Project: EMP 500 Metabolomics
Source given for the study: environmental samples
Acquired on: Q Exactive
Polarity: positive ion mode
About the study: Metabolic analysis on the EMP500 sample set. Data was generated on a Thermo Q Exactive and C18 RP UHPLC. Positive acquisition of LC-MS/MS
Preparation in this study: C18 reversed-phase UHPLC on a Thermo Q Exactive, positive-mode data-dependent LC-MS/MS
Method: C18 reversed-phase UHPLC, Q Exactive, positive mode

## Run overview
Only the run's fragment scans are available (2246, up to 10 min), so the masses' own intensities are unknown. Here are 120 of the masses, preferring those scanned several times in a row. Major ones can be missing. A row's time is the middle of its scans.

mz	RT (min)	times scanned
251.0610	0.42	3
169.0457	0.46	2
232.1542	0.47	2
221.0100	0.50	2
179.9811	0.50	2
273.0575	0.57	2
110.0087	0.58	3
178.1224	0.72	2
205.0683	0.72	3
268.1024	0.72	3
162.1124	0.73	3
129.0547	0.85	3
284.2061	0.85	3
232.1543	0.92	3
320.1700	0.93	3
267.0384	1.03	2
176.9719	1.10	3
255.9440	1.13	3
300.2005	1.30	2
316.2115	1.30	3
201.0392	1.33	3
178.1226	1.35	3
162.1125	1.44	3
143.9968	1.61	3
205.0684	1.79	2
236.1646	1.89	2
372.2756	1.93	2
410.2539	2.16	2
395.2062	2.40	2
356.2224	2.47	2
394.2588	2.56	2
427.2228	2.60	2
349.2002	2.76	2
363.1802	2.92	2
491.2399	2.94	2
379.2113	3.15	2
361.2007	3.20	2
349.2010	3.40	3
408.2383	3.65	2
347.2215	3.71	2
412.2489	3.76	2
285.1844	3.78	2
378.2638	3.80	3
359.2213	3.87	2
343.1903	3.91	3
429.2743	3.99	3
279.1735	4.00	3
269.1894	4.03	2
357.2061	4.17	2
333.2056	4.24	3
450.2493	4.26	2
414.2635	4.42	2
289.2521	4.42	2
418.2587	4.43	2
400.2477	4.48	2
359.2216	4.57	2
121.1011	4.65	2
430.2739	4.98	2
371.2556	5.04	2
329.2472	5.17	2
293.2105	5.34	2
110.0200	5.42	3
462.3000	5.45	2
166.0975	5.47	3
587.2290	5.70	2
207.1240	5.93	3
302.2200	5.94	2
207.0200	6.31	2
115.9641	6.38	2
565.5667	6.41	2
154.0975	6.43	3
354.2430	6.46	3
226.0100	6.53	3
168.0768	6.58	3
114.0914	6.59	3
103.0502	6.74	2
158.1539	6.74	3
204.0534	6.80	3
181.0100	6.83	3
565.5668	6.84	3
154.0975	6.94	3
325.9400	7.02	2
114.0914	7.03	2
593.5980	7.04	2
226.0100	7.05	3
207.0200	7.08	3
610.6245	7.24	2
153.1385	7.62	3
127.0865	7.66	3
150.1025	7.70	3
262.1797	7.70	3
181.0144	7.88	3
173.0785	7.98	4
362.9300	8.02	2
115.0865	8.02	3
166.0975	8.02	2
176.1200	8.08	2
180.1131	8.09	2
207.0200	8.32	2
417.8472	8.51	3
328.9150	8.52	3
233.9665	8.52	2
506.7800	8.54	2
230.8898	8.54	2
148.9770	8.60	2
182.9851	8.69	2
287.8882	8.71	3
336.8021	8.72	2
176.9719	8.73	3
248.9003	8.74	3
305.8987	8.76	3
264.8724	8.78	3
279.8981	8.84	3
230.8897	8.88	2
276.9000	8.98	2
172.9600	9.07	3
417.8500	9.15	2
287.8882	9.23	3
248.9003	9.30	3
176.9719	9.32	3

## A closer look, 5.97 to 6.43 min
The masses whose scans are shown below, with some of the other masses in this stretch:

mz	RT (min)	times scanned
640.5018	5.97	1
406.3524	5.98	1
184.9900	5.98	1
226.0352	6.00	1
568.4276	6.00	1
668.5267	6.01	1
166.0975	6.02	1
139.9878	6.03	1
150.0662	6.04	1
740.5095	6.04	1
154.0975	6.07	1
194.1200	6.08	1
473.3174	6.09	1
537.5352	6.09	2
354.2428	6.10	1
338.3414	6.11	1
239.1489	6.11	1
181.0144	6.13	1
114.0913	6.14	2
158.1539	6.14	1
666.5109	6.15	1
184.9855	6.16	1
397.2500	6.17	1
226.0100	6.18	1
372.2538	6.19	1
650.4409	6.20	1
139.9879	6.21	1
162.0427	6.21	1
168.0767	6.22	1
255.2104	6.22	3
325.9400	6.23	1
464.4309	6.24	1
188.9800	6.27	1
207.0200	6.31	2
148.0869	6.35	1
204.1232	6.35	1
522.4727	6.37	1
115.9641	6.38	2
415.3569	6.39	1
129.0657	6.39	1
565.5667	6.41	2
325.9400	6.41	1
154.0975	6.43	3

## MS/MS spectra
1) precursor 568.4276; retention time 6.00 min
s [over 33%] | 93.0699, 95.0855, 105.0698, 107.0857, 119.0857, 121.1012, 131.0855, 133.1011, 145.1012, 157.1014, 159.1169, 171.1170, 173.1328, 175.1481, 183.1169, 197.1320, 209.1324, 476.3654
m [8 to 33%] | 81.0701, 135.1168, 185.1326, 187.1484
Small ions: 173.1328 C13H17+, 171.1170 C13H15+, 159.1169 C12H15+, 157.1014 C12H13+, 135.1168 C10H15+, 133.1011 C10H13+, 121.1012 C9H13+, 119.0857 C9H11+, 107.0857 C8H11+, 105.0698 C8H9+, 95.0855 C7H11+, 93.0699 C7H9+, 81.0701 C6H9+. No formula scored well. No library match.

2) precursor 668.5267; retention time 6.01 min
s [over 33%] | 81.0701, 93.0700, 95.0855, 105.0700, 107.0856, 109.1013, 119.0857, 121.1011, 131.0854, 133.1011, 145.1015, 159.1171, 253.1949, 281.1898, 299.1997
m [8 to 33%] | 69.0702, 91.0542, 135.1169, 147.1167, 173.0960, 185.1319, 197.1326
Small ions: 159.1171 C12H15+, 147.1167 C11H15+, 135.1169 C10H15+, 133.1011 C10H13+, 121.1011 C9H13+, 119.0857 C9H11+, 109.1013 C8H13+, 107.0856 C8H11+, 105.0700 C8H9+, 95.0855 C7H11+, 93.0700 C7H9+, 91.0542 C7H7+, 81.0701 C6H9+, 69.0702 C5H9+. Commonly read as 91.0542 (benzyl or tropylium), though other structures fit. Ranked ion formulas (unconfirmed): C42H70NO5+ 0.19. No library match.

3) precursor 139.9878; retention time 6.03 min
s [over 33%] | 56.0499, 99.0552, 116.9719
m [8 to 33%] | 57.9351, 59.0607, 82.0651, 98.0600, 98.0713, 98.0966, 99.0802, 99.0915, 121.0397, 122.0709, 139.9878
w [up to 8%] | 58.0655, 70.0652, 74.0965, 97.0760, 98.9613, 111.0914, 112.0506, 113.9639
No formula scored well. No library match.

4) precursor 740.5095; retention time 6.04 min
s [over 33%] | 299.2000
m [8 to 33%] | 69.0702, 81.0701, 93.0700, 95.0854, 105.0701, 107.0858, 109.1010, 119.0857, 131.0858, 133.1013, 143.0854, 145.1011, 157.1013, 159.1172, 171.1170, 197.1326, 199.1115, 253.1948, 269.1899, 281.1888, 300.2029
Ranked ion formulas (unconfirmed): C44H70NO8+ 0.50. Assuming C44H70NO8+: fragments: 299.2000 C20H27O2+, 281.1888 C20H25O+, 269.1899 C19H25O+, 253.1948 C19H25+, 199.1115 C14H15O+, 197.1326 C15H17+, 171.1170 C13H15+, 159.1172 C12H15+, 157.1013 C12H13+, 143.0854 C11H11+, 133.1013 C10H13+, 119.0857 C9H11+, 109.1010 C8H13+, 107.0858 C8H11+, 105.0701 C8H9+, 95.0854 C7H11+, 93.0700 C7H9+, 81.0701 C6H9+, 69.0702 C5H9+. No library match.

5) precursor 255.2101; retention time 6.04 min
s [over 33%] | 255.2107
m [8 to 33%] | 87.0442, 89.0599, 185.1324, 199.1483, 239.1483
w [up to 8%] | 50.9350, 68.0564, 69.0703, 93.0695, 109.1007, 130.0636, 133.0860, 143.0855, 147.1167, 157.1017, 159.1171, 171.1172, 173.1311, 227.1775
Best ion formula, uncertain: C19H27+. This scan alone may not settle the call.

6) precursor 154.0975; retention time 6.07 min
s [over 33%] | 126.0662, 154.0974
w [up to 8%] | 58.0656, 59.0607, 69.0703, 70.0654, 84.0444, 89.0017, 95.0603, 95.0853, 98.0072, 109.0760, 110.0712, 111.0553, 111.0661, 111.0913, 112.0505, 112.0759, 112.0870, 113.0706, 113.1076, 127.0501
C7H12N3O+; most likely C7H11N3O as [M+H]+. No structure assigned. (p = 0.83).
Assigned peaks:
  70.0654 C4H8N+ (C3H4N2O lost)
  112.0505 C4H6N3O+ (C3H6 lost)
  113.0706 C5H9N2O+ (C2H3N lost)
  126.0662 C5H8N3O+ (C2H4 lost)
  154.0974 precursor
Candidates for C7H11N3O [M+H]+, with the chance of each:
  N-Acetylhistamine, CC(=O)NCCc1c[nH]cn1 (22%)
  not listed (78%)

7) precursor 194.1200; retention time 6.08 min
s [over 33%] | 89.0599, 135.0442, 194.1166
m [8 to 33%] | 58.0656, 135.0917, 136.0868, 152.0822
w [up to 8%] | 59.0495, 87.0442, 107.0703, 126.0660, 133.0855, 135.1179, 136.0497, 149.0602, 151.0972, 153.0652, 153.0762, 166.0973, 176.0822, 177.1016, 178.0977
C11H16NO2+; most likely C11H15NO2 as [M+H]+. No structure assigned. (p = 0.86).
Assigned peaks:
  58.0656 C3H8N+
  59.0495 C3H7O+
  87.0442 C4H7O2+
  135.0442 C8H7O2+ (C3H9N lost)
  149.0602 C9H9O2+ (C2H7N lost)
  194.1166 precursor

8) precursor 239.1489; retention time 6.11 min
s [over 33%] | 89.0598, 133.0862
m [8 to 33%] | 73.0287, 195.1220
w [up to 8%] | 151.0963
Likely pentaethylene glycol, OCCOCCOCCOCCOCCO (C10H22O6, [M+H]+). (p = 0.88). Likely class: Organooxygen compounds.
Assigned peaks:
  73.0287 C3H5O2+
  89.0598 C4H9O2+ (piece *CCOCCO)
  133.0862 C6H13O3+ (piece *CCOCCOCCO)
  151.0963 C6H15O4+ (piece *OCCOCCOCCO)
  195.1220 C8H19O5+ (C2H4O lost)
Candidates for C10H22O6 [M+H]+, with the chance of each:
  pentaethylene glycol, OCCOCCOCCOCCOCCO (88%)
  not listed (12%)

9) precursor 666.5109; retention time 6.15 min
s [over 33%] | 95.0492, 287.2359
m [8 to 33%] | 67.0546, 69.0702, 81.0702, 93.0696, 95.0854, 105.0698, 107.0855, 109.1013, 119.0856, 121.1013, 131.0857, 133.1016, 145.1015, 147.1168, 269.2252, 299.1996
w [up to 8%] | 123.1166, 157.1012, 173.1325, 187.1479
Small ions: 173.1325 C13H17+, 157.1012 C12H13+, 147.1168 C11H15+, 133.1016 C10H13+, 123.1166 C9H15+, 121.1013 C9H13+, 119.0856 C9H11+, 109.1013 C8H13+, 107.0855 C8H11+, 105.0698 C8H9+, 95.0854 C7H11+, 95.0492 C6H7O+, 93.0696 C7H9+, 81.0702 C6H9+, 69.0702 C5H9+, 67.0546 C5H7+. Ranked ion formulas (unconfirmed): C42H68NO5+ 0.21; C35H72NO10+ 0.20. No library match.

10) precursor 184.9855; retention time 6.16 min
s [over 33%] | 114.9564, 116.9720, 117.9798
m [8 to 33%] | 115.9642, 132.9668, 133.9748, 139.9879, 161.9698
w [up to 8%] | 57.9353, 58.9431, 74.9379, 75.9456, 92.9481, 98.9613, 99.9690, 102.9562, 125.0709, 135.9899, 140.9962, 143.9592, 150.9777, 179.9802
Reads as inorganic or metal-containing ion. (p = 0.80)

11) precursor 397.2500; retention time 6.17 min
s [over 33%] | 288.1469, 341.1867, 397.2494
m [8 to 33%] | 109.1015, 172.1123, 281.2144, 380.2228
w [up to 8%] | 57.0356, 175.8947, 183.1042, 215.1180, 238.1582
Small ions: 172.1123 C12H14N+, 109.1015 C8H13+. No formula scored well. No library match.

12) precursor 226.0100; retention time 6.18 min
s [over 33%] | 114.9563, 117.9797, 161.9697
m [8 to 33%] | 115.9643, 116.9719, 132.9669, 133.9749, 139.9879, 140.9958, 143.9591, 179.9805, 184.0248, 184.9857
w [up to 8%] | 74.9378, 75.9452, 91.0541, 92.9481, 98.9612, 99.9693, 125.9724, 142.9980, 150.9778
Reads as inorganic or metal-containing ion. (p = 0.80)

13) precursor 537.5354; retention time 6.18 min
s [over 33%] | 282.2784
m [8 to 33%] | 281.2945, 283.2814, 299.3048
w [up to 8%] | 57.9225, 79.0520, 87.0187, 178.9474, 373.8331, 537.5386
Tentatively N-[2-(hexadecanoylamino)ethyl]hexadecanamide, CCCCCCCCCCCCCCCC(=O)NCCNC(=O)CCCCCCCCCCCCCCC or a related isomer (C34H68N2O2, [M+H]+). (p = 0.68). Likely class: Fatty Acyls.
Assigned peaks:
  281.2945 C18H37N2+
  282.2784 C18H36NO+
  299.3048 C18H39N2O+
  537.5386 precursor

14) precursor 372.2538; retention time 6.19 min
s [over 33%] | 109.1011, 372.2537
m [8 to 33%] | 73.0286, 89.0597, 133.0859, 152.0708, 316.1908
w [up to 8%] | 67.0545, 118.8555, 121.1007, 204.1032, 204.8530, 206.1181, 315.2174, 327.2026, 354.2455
Precursor loses C4H8 to 316.1908. Small ions: 152.0708 C8H10NO2+, 133.0859 C6H13O3+, 121.1007 C9H13+, 109.1011 C8H13+, 89.0597 C4H9O2+, 73.0286 C3H5O2+, 67.0545 C5H7+. Commonly read as 133.0859 (polyethylene glycol unit), 89.0597 (polyethylene glycol unit), though other structures fit. No formula scored well. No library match.

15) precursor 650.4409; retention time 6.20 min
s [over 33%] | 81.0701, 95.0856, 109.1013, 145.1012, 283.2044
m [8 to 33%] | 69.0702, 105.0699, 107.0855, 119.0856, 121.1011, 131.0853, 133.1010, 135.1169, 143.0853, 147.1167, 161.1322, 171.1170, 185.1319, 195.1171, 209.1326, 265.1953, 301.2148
Best ion formula, uncertain: C40H60NO6+. (p = 0.70).
Assigned peaks:
  69.0702 C5H9+
  81.0701 C6H9+
  95.0856 C7H11+
  105.0699 C8H9+
  107.0855 C8H11+
  109.1013 C8H13+
  119.0856 C9H11+
  121.1011 C9H13+
  133.1010 C10H13+
  135.1169 C10H15+
  143.0853 C11H11+
  147.1167 C11H15+
  161.1322 C12H17+
  171.1170 C13H15+
  185.1319 C14H17+
  195.1171 C15H15+
  209.1326 C16H17+
  265.1953 C20H25+
  283.2044 C20H27O+

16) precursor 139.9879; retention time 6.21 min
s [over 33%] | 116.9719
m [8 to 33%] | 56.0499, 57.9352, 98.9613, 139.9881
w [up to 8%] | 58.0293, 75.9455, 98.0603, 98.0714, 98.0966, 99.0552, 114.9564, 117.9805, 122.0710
Reads as nickel adduct ion (NiC4H6N2+). (p = 0.60)

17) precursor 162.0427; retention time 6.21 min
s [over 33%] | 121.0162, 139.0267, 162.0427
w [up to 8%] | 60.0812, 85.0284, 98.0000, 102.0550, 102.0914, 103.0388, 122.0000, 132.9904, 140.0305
Reads as calcium adduct ion (CaC2H10N4O2+). (p = 0.67)

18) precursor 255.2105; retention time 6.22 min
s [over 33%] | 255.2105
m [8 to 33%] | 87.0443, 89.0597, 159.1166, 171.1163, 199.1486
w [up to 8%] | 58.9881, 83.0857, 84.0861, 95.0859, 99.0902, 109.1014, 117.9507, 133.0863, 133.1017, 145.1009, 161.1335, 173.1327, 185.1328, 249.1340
Best ion formula, uncertain: C19H27+. (p = 0.79).
Assigned peaks:
  83.0857 C6H11+
  95.0859 C7H11+
  109.1014 C8H13+
  133.1017 C10H13+
  159.1166 C12H15+ (C7H12 lost)
  161.1335 C12H17+ (C7H10 lost)
  171.1163 C13H15+ (C6H12 lost)
  173.1327 C13H17+ (C6H10 lost)
  185.1328 C14H17+ (C5H10 lost)
  199.1486 C15H19+ (C4H8 lost)
  255.2105 precursor

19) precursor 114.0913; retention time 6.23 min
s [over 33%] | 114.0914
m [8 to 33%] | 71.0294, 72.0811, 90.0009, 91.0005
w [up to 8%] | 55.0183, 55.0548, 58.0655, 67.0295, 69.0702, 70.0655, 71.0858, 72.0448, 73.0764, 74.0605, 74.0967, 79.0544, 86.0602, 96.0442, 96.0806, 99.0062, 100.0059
C6H12NO+; most likely C6H11NO as [M+H]+. No structure assigned.

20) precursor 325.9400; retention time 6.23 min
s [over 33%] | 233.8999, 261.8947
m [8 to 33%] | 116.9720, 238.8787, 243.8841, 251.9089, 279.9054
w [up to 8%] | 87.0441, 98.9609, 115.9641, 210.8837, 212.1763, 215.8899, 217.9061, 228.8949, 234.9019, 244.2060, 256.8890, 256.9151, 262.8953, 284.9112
Reads as inorganic or metal-containing ion. (p = 0.80)

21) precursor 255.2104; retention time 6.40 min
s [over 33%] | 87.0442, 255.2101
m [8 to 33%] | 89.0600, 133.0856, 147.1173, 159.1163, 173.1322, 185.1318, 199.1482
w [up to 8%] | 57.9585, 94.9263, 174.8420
Best ion formula, uncertain: C19H27+. This scan alone may not settle the call.

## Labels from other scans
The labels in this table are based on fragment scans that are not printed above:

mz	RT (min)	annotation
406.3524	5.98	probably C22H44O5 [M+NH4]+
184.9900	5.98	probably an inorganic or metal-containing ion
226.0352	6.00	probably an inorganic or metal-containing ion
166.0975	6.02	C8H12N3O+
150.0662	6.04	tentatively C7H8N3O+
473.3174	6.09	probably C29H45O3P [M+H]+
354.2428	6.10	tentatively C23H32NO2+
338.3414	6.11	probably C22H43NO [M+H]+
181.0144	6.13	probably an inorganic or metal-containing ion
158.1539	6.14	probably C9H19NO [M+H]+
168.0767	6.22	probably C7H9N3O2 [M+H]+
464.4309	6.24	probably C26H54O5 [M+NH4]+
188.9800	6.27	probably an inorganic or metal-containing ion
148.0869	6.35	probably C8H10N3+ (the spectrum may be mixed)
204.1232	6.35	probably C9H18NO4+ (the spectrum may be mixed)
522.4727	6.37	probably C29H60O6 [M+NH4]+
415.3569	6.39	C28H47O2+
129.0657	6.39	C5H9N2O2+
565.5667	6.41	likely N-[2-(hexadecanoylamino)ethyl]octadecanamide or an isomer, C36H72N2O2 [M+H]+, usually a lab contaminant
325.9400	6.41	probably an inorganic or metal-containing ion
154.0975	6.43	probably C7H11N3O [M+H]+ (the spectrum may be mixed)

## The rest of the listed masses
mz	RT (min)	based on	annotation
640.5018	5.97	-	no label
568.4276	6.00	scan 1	no label
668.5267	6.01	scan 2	no label
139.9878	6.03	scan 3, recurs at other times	no label (perhaps background, or a peak's tail)
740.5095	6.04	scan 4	no label
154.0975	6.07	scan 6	probably C7H11N3O [M+H]+
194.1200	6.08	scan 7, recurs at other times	probably C11H15NO2 [M+H]+ (perhaps background, or a peak's tail)
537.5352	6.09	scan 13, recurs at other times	tentatively N-[2-(hexadecanoylamino)ethyl]hexadecanamide or an isomer, C34H68N2O2 [M+H]+, usually a lab contaminant (perhaps background, or a peak's tail)
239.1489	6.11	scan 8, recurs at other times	likely pentaethylene glycol, C10H22O6 [M+H]+, usually a lab contaminant (perhaps background, or a peak's tail)
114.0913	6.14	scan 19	probably C6H11NO [M+H]+
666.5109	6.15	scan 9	no label
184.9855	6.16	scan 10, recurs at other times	probably an inorganic or metal-containing ion (perhaps background, or a peak's tail)
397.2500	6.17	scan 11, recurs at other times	no label (perhaps background, or a peak's tail)
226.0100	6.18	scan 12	probably an inorganic or metal-containing ion
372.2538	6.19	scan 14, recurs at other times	no label (perhaps background, or a peak's tail)
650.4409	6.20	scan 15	tentatively C40H60NO6+
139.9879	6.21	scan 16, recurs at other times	probably a nickel adduct ion (perhaps background, or a peak's tail)
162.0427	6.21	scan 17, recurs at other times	probably a calcium adduct ion (perhaps background, or a peak's tail)
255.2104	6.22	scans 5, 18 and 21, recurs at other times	tentatively C19H27+ (perhaps background, or a peak's tail)
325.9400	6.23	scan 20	probably an inorganic or metal-containing ion
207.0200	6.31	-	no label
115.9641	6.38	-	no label